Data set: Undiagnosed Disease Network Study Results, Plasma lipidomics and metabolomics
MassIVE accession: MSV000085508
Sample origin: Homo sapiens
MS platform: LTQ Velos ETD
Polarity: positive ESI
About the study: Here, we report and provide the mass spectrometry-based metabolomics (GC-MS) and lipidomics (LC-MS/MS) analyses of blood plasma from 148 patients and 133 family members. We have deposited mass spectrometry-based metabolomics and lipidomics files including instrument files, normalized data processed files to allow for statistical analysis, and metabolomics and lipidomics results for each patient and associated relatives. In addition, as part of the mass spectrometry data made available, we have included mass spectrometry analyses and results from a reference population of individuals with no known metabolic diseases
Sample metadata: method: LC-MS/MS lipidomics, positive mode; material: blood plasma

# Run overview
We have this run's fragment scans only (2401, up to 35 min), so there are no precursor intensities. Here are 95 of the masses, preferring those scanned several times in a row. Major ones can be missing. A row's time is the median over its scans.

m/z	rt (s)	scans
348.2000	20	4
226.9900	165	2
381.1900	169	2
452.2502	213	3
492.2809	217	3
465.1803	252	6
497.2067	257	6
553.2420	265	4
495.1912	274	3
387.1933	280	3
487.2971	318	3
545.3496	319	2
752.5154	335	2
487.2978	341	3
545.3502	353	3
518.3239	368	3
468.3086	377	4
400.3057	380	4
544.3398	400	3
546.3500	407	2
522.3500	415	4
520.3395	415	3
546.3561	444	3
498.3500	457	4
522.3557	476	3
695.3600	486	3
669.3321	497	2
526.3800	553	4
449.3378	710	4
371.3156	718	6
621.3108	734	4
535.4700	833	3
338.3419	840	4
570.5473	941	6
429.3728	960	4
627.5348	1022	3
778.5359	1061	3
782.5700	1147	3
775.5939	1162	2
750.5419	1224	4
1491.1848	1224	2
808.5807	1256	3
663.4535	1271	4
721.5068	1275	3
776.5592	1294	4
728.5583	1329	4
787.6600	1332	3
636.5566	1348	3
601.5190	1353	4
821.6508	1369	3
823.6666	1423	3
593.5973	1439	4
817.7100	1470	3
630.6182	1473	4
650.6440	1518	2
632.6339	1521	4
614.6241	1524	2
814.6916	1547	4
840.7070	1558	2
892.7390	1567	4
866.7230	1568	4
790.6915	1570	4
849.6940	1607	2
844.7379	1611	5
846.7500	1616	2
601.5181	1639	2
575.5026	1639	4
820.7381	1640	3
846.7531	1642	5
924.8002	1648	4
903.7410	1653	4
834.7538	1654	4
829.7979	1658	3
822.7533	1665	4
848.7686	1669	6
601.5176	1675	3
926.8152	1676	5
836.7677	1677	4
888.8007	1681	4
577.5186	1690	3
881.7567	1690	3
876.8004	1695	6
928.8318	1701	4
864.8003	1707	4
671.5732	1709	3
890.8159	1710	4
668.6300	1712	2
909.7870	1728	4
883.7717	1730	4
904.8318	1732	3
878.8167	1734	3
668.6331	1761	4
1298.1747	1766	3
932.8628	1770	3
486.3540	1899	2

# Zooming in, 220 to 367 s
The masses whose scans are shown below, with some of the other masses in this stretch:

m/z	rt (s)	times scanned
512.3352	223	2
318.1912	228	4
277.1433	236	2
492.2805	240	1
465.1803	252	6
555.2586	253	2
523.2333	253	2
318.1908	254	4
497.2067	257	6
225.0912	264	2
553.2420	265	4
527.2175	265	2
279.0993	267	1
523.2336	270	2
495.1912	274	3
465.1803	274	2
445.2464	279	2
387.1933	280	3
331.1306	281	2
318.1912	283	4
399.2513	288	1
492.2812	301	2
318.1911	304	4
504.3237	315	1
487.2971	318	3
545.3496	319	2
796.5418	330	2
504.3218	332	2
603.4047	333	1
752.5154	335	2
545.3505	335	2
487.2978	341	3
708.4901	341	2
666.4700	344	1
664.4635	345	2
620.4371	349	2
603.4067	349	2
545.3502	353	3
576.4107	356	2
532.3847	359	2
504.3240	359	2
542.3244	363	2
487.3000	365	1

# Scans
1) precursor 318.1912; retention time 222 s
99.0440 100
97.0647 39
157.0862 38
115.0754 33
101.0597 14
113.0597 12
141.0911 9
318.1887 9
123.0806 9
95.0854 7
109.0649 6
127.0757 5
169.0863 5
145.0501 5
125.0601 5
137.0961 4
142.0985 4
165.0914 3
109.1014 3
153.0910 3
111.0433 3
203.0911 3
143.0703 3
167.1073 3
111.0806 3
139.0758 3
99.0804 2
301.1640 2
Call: Composition C15H28NO6+; not identified further.
Assigned peaks: m/z 95.0854 C7H11+; m/z 97.0647 C6H9O+; m/z 99.0440 C5H7O2+; m/z 101.0597 C5H9O2+; m/z 109.0649 C7H9O+; m/z 113.0597 C6H9O2+; m/z 115.0754 C6H11O2+; m/z 123.0806 C8H11O+; m/z 125.0601 C7H9O2+; m/z 127.0757 C7H11O2+; m/z 137.0961 C9H13O+; m/z 141.0911 C8H13O2+; m/z 145.0501 C6H9O4+; m/z 157.0862 C8H13O3+; m/z 169.0863 C9H13O3+; m/z 318.1887 precursor

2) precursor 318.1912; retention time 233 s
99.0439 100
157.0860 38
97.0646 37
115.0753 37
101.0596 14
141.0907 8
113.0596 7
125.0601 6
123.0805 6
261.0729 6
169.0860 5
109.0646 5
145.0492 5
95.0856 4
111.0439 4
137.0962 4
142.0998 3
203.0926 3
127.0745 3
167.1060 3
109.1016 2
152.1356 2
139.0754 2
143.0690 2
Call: Likely formula C15H24O6 ([M+NH4]+, ion C15H28NO6+).
Assigned peaks: m/z 95.0856 C7H11+; m/z 97.0646 C6H9O+; m/z 99.0439 C5H7O2+; m/z 101.0596 C5H9O2+; m/z 109.0646 C7H9O+; m/z 113.0596 C6H9O2+; m/z 115.0753 C6H11O2+; m/z 123.0805 C8H11O+; m/z 125.0601 C7H9O2+; m/z 141.0907 C8H13O2+; m/z 145.0492 C6H9O4+; m/z 157.0860 C8H13O3+; m/z 169.0860 C9H13O3+

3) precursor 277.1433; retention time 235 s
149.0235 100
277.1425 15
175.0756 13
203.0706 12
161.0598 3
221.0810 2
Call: Likely formula C16H20O4 ([M+H]+, ion C16H21O4+).
Assigned peaks: m/z 149.0235 C8H5O3+; m/z 175.0756 C11H11O2+; m/z 203.0706 C12H11O3+; m/z 277.1425 precursor

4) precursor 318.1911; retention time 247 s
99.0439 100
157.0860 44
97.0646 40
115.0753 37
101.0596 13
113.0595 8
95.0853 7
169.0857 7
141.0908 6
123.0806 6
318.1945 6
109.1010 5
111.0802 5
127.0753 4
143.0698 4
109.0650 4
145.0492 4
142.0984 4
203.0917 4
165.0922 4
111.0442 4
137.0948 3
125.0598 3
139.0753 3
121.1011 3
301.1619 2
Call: Composition C15H28NO6+; not identified further.
Assigned peaks: m/z 95.0853 C7H11+; m/z 97.0646 C6H9O+; m/z 99.0439 C5H7O2+; m/z 101.0596 C5H9O2+; m/z 109.0650 C7H9O+; m/z 109.1010 C8H13+; m/z 111.0802 C7H11O+; m/z 113.0595 C6H9O2+; m/z 115.0753 C6H11O2+; m/z 123.0806 C8H11O+; m/z 127.0753 C7H11O2+; m/z 141.0908 C8H13O2+; m/z 143.0698 C7H11O3+; m/z 145.0492 C6H9O4+; m/z 157.0860 C8H13O3+; m/z 169.0857 C9H13O3+; m/z 318.1945 precursor

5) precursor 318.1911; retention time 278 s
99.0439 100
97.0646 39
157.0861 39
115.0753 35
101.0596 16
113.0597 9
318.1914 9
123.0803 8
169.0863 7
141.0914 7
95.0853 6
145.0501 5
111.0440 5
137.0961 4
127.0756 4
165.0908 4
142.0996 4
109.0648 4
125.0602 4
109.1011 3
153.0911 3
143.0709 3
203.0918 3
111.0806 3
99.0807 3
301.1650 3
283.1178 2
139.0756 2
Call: Composition C15H28NO6+; not identified further.
Assigned peaks: m/z 95.0853 C7H11+; m/z 97.0646 C6H9O+; m/z 99.0439 C5H7O2+; m/z 101.0596 C5H9O2+; m/z 111.0440 C6H7O2+; m/z 113.0597 C6H9O2+; m/z 115.0753 C6H11O2+; m/z 123.0803 C8H11O+; m/z 137.0961 C9H13O+; m/z 141.0914 C8H13O2+; m/z 145.0501 C6H9O4+; m/z 157.0861 C8H13O3+; m/z 169.0863 C9H13O3+; m/z 318.1914 precursor

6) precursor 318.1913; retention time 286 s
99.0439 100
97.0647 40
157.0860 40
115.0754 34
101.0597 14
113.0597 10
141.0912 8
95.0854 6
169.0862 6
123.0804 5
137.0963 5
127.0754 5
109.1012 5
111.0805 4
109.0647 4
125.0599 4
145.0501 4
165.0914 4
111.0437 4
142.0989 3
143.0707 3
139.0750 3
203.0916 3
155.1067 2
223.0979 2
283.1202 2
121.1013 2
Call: Likely formula C15H24O6 ([M+NH4]+, ion C15H28NO6+).
Assigned peaks: m/z 95.0854 C7H11+; m/z 97.0647 C6H9O+; m/z 99.0439 C5H7O2+; m/z 101.0597 C5H9O2+; m/z 109.0647 C7H9O+; m/z 109.1012 C8H13+; m/z 111.0805 C7H11O+; m/z 113.0597 C6H9O2+; m/z 115.0754 C6H11O2+; m/z 123.0804 C8H11O+; m/z 125.0599 C7H9O2+; m/z 127.0754 C7H11O2+; m/z 137.0963 C9H13O+; m/z 141.0912 C8H13O2+; m/z 145.0501 C6H9O4+; m/z 157.0860 C8H13O3+; m/z 169.0862 C9H13O3+

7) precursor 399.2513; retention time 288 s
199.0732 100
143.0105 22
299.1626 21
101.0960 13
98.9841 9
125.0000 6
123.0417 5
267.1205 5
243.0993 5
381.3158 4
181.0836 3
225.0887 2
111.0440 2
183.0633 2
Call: Level 3: C18H39O7P | [M+H]+ | Tri(butoxyethyl)phosphate or isomer | C(CC)COCCOP(=O)(OCCOCCCC)OCCOCCCC.
Assigned peaks: m/z 125.0000 C2H6O4P+; m/z 143.0105 C2H8O5P+; m/z 199.0732 C6H16O5P+; m/z 225.0887 C8H18O5P+; m/z 243.0993 C8H20O6P+; m/z 299.1626 C12H28O6P+

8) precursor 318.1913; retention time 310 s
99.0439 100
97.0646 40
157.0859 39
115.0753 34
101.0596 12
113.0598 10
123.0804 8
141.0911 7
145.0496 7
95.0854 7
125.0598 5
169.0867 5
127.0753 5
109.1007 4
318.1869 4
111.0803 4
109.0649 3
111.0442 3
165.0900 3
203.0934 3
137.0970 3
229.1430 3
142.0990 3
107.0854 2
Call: Likely formula C15H24O6 ([M+NH4]+, ion C15H28NO6+).
Assigned peaks: m/z 95.0854 C7H11+; m/z 97.0646 C6H9O+; m/z 99.0439 C5H7O2+; m/z 101.0596 C5H9O2+; m/z 109.1007 C8H13+; m/z 113.0598 C6H9O2+; m/z 115.0753 C6H11O2+; m/z 123.0804 C8H11O+; m/z 125.0598 C7H9O2+; m/z 127.0753 C7H11O2+; m/z 141.0911 C8H13O2+; m/z 145.0496 C6H9O4+; m/z 157.0859 C8H13O3+; m/z 169.0867 C9H13O3+

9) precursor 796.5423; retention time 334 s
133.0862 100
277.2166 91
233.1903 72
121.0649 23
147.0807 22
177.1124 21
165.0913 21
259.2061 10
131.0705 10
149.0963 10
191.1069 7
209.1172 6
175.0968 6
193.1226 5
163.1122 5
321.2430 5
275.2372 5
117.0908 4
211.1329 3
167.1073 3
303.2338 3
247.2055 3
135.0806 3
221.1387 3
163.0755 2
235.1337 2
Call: Likely formula C40H74O14 ([M+NH4]+, ion C40H78NO14+).
Chance of each structure for C40H74O14 [M+NH4]+: Triton X-100.13, CC(C)(C)CC(C)(C)c1ccc(OCCOCCOCCOCCOCCOCCOCCOCCOCCOCCOCCOCCOCCO)cc1 46%; CCCCCCCCc1ccc(OCCOCCOCCOCCOCCOCCOCCOCCOCCOCCOCCOCCOCCO)cc1 13%; other 41%
Assigned peaks: m/z 117.0908 C6H13O2+; m/z 121.0649 C8H9O+; m/z 131.0705 C6H11O3+; m/z 133.0862 C6H13O3+; m/z 147.0807 C10H11O+; m/z 149.0963 C10H13O+; m/z 163.1122 C11H15O+; m/z 165.0913 C10H13O2+; m/z 175.0968 C8H15O4+; m/z 177.1124 C8H17O4+; m/z 191.1069 C12H15O2+; m/z 193.1226 C12H17O2+; m/z 209.1172 C12H17O3+; m/z 233.1903 C16H25O+; m/z 259.2061 C18H27O+; m/z 275.2372 C19H31O+; m/z 277.2166 C18H29O2+; m/z 321.2430 C20H33O3+

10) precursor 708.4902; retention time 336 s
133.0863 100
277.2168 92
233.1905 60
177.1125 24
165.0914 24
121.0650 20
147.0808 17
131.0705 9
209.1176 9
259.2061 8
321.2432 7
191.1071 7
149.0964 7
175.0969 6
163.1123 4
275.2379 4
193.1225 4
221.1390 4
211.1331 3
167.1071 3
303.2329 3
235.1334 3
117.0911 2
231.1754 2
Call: Likely formula C36H66O12 ([M+NH4]+, ion C36H70NO12+).
Chance of each structure for C36H66O12 [M+NH4]+: Octoxynol-11, CC(C)(C)CC(C)(C)c1ccc(OCCOCCOCCOCCOCCOCCOCCOCCOCCOCCOCCO)cc1 44%; CCCCCCCCc1ccc(OCCOCCOCCOCCOCCOCCOCCOCCOCCOCCOCCO)cc1 20%; other 36%
Assigned peaks: m/z 121.0650 C8H9O+; m/z 131.0705 C6H11O3+; m/z 133.0863 C6H13O3+; m/z 147.0808 C10H11O+; m/z 149.0964 C10H13O+; m/z 165.0914 C10H13O2+; m/z 175.0969 C8H15O4+; m/z 177.1125 C8H17O4+; m/z 191.1071 C12H15O2+; m/z 209.1176 C12H17O3+; m/z 233.1905 C16H25O+; m/z 259.2061 C18H27O+; m/z 277.2168 C18H29O2+; m/z 321.2432 C20H33O3+

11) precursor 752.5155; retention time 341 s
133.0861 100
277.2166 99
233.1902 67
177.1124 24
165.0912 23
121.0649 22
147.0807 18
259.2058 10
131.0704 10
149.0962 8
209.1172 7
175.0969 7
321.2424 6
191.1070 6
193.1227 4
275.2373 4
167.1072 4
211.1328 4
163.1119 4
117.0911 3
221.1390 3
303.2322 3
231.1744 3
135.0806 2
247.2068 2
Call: [M+NH4]+ of C38H70O13; a weak lead is CC(C)(C)CC(C)(C)c1ccc(OCCOCCOCCOCCOCCOCCOCCOCCOCCOCCOCCOCCO)cc1 or something close to it.
Chance of each structure for C38H70O13 [M+NH4]+: CC(C)(C)CC(C)(C)c1ccc(OCCOCCOCCOCCOCCOCCOCCOCCOCCOCCOCCOCCO)cc1 42%; CCCCCCCCc1ccc(OCCOCCOCCOCCOCCOCCOCCOCCOCCOCCOCCOCCO)cc1 17%; other 41%
Assigned peaks: m/z 121.0649 C8H9O+; m/z 131.0704 C6H11O3+; m/z 133.0861 C6H13O3+; m/z 147.0807 C10H11O+; m/z 149.0962 C10H13O+; m/z 165.0912 C10H13O2+; m/z 167.1072 C10H15O2+; m/z 175.0969 C8H15O4+; m/z 177.1124 C8H17O4+; m/z 191.1070 C12H15O2+; m/z 193.1227 C12H17O2+; m/z 209.1172 C12H17O3+; m/z 233.1902 C16H25O+; m/z 259.2058 C18H27O+; m/z 275.2373 C19H31O+; m/z 277.2166 C18H29O2+; m/z 321.2424 C20H33O3+

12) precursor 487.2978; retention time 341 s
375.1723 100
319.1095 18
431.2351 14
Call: [M+H]+ of C29H43O4P; best candidate, uncertain: CC(C)(C)c1cc2c(c(C(C)(C)C)c1)OP(=O)(O)Oc1c(cc(C(C)(C)C)cc1C(C)(C)C)C2.
Chance of each structure for C29H43O4P [M+H]+: CC(C)(C)c1cc2c(c(C(C)(C)C)c1)OP(=O)(O)Oc1c(cc(C(C)(C)C)cc1C(C)(C)C)C2 54%; CC(C)(C)c1ccc2c(C(C)(C)C)c1Cc1c(C(C)(C)C)ccc(c1C(C)(C)C)OP(=O)(O)O2 4%; COP1(=O)Oc2c(cc(C(C)(C)C)cc2C(C)(C)C)-c2cc(C(C)(C)C)cc(C(C)(C)C)c2O1 4%; CC(C)(C)c1cc2c(c(C(C)(C)C)c1)Cc1c(cc(C(C)(C)C)cc1C(C)(C)C)OP(=O)(O)O2 4%; other 34%
Assigned peaks: m/z 319.1095 C17H20O4P+; m/z 375.1723 C21H28O4P+; m/z 431.2351 C25H36O4P+

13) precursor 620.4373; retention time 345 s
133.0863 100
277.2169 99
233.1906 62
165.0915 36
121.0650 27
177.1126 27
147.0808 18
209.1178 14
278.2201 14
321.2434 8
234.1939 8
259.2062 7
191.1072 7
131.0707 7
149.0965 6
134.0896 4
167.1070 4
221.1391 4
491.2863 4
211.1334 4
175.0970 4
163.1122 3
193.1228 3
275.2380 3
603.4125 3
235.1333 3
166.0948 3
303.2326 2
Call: Likely formula C32H58O10 ([M+NH4]+, ion C32H62NO10+).
Chance of each structure for C32H58O10 [M+NH4]+: Igepal CA, CC(C)(C)CC(C)(C)c1ccc(OCCOCCOCCOCCOCCOCCOCCOCCOCCO)cc1 44%; CCCCCCCCc1ccc(OCCOCCOCCOCCOCCOCCOCCOCCOCCO)cc1 14%; other 42%
Assigned peaks: m/z 121.0650 C8H9O+; m/z 131.0707 C6H11O3+; m/z 133.0863 C6H13O3+; m/z 147.0808 C10H11O+; m/z 149.0965 C10H13O+; m/z 165.0915 C10H13O2+; m/z 167.1070 C10H15O2+; m/z 177.1126 C8H17O4+; m/z 191.1072 C12H15O2+; m/z 209.1178 C12H17O3+; m/z 221.1391 C10H21O5+; m/z 233.1906 C16H25O+; m/z 259.2062 C18H27O+; m/z 277.2169 C18H29O2+; m/z 321.2434 C20H33O3+

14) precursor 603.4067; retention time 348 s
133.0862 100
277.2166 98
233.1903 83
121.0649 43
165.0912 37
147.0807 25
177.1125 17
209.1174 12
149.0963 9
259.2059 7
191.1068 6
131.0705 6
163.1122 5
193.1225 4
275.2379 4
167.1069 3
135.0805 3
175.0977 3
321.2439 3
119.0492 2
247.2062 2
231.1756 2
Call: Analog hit: Nonoxynol-9 | CCCCCCCCCc1ccc(OCCOCCOCCOCCOCCOCCOCCOCCOCCO)cc1 | [M+H]+ | delta -14.0157 | -CH2. Ion C32H59O10+, neutral C32H58O10. Most simply one CH2 fewer (demethylated form or lower homolog), position undetermined. Treat the relationship as a lead only.
Assigned peaks: m/z 121.0649 C8H9O+; m/z 133.0862 C6H13O3+; m/z 147.0807 C10H11O+; m/z 165.0912 C10H13O2+; m/z 177.1125 C8H17O4+; m/z 209.1174 C12H17O3+; m/z 233.1903 C16H25O+; m/z 247.2062 C17H27O+; m/z 277.2166 C18H29O2+; m/z 321.2439 C20H33O3+

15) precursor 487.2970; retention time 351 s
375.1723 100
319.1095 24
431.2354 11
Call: [M+H]+ of C29H43O4P; best candidate, uncertain: CC(C)(C)c1cc2c(c(C(C)(C)C)c1)OP(=O)(O)Oc1c(cc(C(C)(C)C)cc1C(C)(C)C)C2.
Chance of each structure for C29H43O4P [M+H]+: CC(C)(C)c1cc2c(c(C(C)(C)C)c1)OP(=O)(O)Oc1c(cc(C(C)(C)C)cc1C(C)(C)C)C2 54%; CC(C)(C)c1ccc2c(C(C)(C)C)c1Cc1c(C(C)(C)C)ccc(c1C(C)(C)C)OP(=O)(O)O2 4%; COP1(=O)Oc2c(cc(C(C)(C)C)cc2C(C)(C)C)-c2cc(C(C)(C)C)cc(C(C)(C)C)c2O1 4%; CC(C)(C)c1cc2c(c(C(C)(C)C)c1)Cc1c(cc(C(C)(C)C)cc1C(C)(C)C)OP(=O)(O)O2 4%; other 34%
Assigned peaks: m/z 319.1095 C17H20O4P+; m/z 375.1723 C21H28O4P+; m/z 431.2354 C25H36O4P+

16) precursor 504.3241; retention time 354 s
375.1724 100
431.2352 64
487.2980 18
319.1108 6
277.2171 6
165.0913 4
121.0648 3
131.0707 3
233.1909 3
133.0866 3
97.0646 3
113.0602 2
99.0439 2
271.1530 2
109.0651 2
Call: Best ion formula, uncertain: C29H47NO4P+.
Chance of each structure for C29H43O4P [M+NH4]+: CC(C)(C)c1cc2c(c(C(C)(C)C)c1)OP(=O)(O)Oc1c(cc(C(C)(C)C)cc1C(C)(C)C)C2 47%; other 53%
Assigned peaks: m/z 319.1108 C17H20O4P+; m/z 375.1724 C21H28O4P+; m/z 431.2352 C25H36O4P+; m/z 487.2980 C29H44O4P+

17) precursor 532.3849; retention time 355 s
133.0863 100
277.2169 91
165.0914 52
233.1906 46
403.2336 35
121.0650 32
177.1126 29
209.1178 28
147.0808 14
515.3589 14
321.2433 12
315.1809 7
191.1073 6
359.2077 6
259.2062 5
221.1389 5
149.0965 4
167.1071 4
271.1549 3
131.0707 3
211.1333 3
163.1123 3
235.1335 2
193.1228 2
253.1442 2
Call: Likely CC(C)(C)CC(C)(C)c1ccc(OCCOCCOCCOCCOCCOCCOCCO)cc1 (C28H50O8, [M+NH4]+). Class: Benzene and substituted derivatives.
Chance of each structure for C28H50O8 [M+NH4]+: CC(C)(C)CC(C)(C)c1ccc(OCCOCCOCCOCCOCCOCCOCCO)cc1 74%; other 26%
Assigned peaks: m/z 121.0650 C8H9O+; m/z 147.0808 C10H11O+; m/z 149.0965 C10H13O+; m/z 165.0914 C10H13O2+; m/z 191.1073 C12H15O2+; m/z 209.1178 C12H17O3+; m/z 233.1906 C16H25O+ from *CCOc1ccc(C(C)(C)CC(C)(C)C)cc1; m/z 259.2062 C18H27O+; m/z 277.2169 C18H29O2+ from *CCOCCOc1ccc(C(C)(C)CC(C)(C)C)cc1; m/z 315.1809 C16H27O6+; m/z 359.2077 C18H31O7+; m/z 403.2336 C20H35O8+ from *c1ccc(OCCOCCOCCOCCOCCOCCOCCO)cc1; m/z 515.3589 C28H51O8+

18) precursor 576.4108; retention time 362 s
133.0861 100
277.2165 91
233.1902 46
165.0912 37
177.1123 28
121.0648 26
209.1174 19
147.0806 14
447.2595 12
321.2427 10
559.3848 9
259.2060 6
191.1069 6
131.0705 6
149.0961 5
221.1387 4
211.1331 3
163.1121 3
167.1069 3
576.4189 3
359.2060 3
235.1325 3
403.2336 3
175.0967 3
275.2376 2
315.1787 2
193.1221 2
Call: [M+NH4]+ of C30H54O9; best candidate, uncertain: Anapoe-X-114, CC(C)(C)CC(C)(C)c1ccc(OCCOCCOCCOCCOCCOCCOCCOCCO)cc1.
Chance of each structure for C30H54O9 [M+NH4]+: Anapoe-X-114, CC(C)(C)CC(C)(C)c1ccc(OCCOCCOCCOCCOCCOCCOCCOCCO)cc1 61%; other 39%
Assigned peaks: m/z 121.0648 C8H9O+; m/z 131.0705 C6H11O3+; m/z 133.0861 C6H13O3+; m/z 147.0806 C10H11O+; m/z 149.0961 C10H13O+; m/z 165.0912 C10H13O2+; m/z 177.1123 C8H17O4+; m/z 191.1069 C12H15O2+; m/z 209.1174 C12H17O3+; m/z 221.1387 C10H21O5+; m/z 233.1902 C16H25O+; m/z 259.2060 C18H27O+; m/z 277.2165 C18H29O2+; m/z 447.2595 C22H39O9+; m/z 559.3848 C30H55O9+

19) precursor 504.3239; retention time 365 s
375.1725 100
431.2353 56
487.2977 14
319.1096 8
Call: Best ion formula, uncertain: C29H47NO4P+.
Chance of each structure for C29H43O4P [M+NH4]+: CC(C)(C)c1cc2c(c(C(C)(C)C)c1)OP(=O)(O)Oc1c(cc(C(C)(C)C)cc1C(C)(C)C)C2 47%; other 53%
Assigned peaks: m/z 319.1096 C17H20O4P+; m/z 375.1725 C21H28O4P+; m/z 431.2353 C25H36O4P+; m/z 487.2977 C29H44O4P+

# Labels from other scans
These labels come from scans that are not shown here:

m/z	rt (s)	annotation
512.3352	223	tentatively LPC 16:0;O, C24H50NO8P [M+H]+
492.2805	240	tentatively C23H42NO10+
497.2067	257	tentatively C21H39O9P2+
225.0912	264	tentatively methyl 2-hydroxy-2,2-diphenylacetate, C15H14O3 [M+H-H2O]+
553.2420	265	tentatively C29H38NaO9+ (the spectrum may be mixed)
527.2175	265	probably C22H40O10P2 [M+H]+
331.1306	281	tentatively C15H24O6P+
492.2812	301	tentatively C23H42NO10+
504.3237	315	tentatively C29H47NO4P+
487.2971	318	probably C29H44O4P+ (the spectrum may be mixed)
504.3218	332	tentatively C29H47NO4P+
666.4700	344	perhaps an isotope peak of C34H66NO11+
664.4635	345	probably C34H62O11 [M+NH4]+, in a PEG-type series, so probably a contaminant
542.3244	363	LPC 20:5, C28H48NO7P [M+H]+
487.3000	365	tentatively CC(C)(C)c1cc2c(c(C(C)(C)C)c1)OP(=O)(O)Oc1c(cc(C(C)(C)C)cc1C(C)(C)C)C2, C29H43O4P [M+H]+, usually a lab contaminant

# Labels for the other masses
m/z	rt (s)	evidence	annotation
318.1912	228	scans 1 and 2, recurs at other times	probably C15H24O6 [M+NH4]+ (perhaps background, or a peak's tail)
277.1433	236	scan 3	probably C16H20O4 [M+H]+
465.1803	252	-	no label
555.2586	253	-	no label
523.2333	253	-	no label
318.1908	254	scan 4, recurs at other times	C15H28NO6+ (perhaps background, or a peak's tail)
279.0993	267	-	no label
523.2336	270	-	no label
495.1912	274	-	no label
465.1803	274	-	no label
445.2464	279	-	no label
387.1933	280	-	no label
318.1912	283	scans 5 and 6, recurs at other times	probably C15H24O6 [M+NH4]+ (perhaps background, or a peak's tail)
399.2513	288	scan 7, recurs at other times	tentatively Tri(butoxyethyl)phosphate or an isomer, C18H39O7P [M+H]+, usually a lab contaminant (perhaps background, or a peak's tail)
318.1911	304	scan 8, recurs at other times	probably C15H24O6 [M+NH4]+ (perhaps background, or a peak's tail)
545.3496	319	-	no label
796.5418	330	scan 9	probably C40H74O14 [M+NH4]+, in a PEG-type series, so probably a contaminant
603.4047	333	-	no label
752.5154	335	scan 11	tentatively CC(C)(C)CC(C)(C)c1ccc(OCCOCCOCCOCCOCCOCCOCCOCCOCCOCCOCCOCCO)cc1 or an isomer, C38H70O13 [M+NH4]+, usually a lab contaminant
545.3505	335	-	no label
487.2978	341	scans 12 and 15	tentatively CC(C)(C)c1cc2c(c(C(C)(C)C)c1)OP(=O)(O)Oc1c(cc(C(C)(C)C)cc1C(C)(C)C)C2, C29H43O4P [M+H]+, usually a lab contaminant
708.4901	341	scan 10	probably C36H66O12 [M+NH4]+, in a PEG-type series, so probably a contaminant
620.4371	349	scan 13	probably C32H58O10 [M+NH4]+, in a PEG-type series, so probably a contaminant
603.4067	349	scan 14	probably C32H58O10 [M+H]+
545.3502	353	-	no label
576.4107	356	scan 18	tentatively Anapoe-X-114, C30H54O9 [M+NH4]+, usually a lab contaminant
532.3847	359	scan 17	likely CC(C)(C)CC(C)(C)c1ccc(OCCOCCOCCOCCOCCOCCOCCO)cc1, C28H50O8 [M+NH4]+, usually a lab contaminant
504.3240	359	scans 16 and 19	tentatively C29H47NO4P+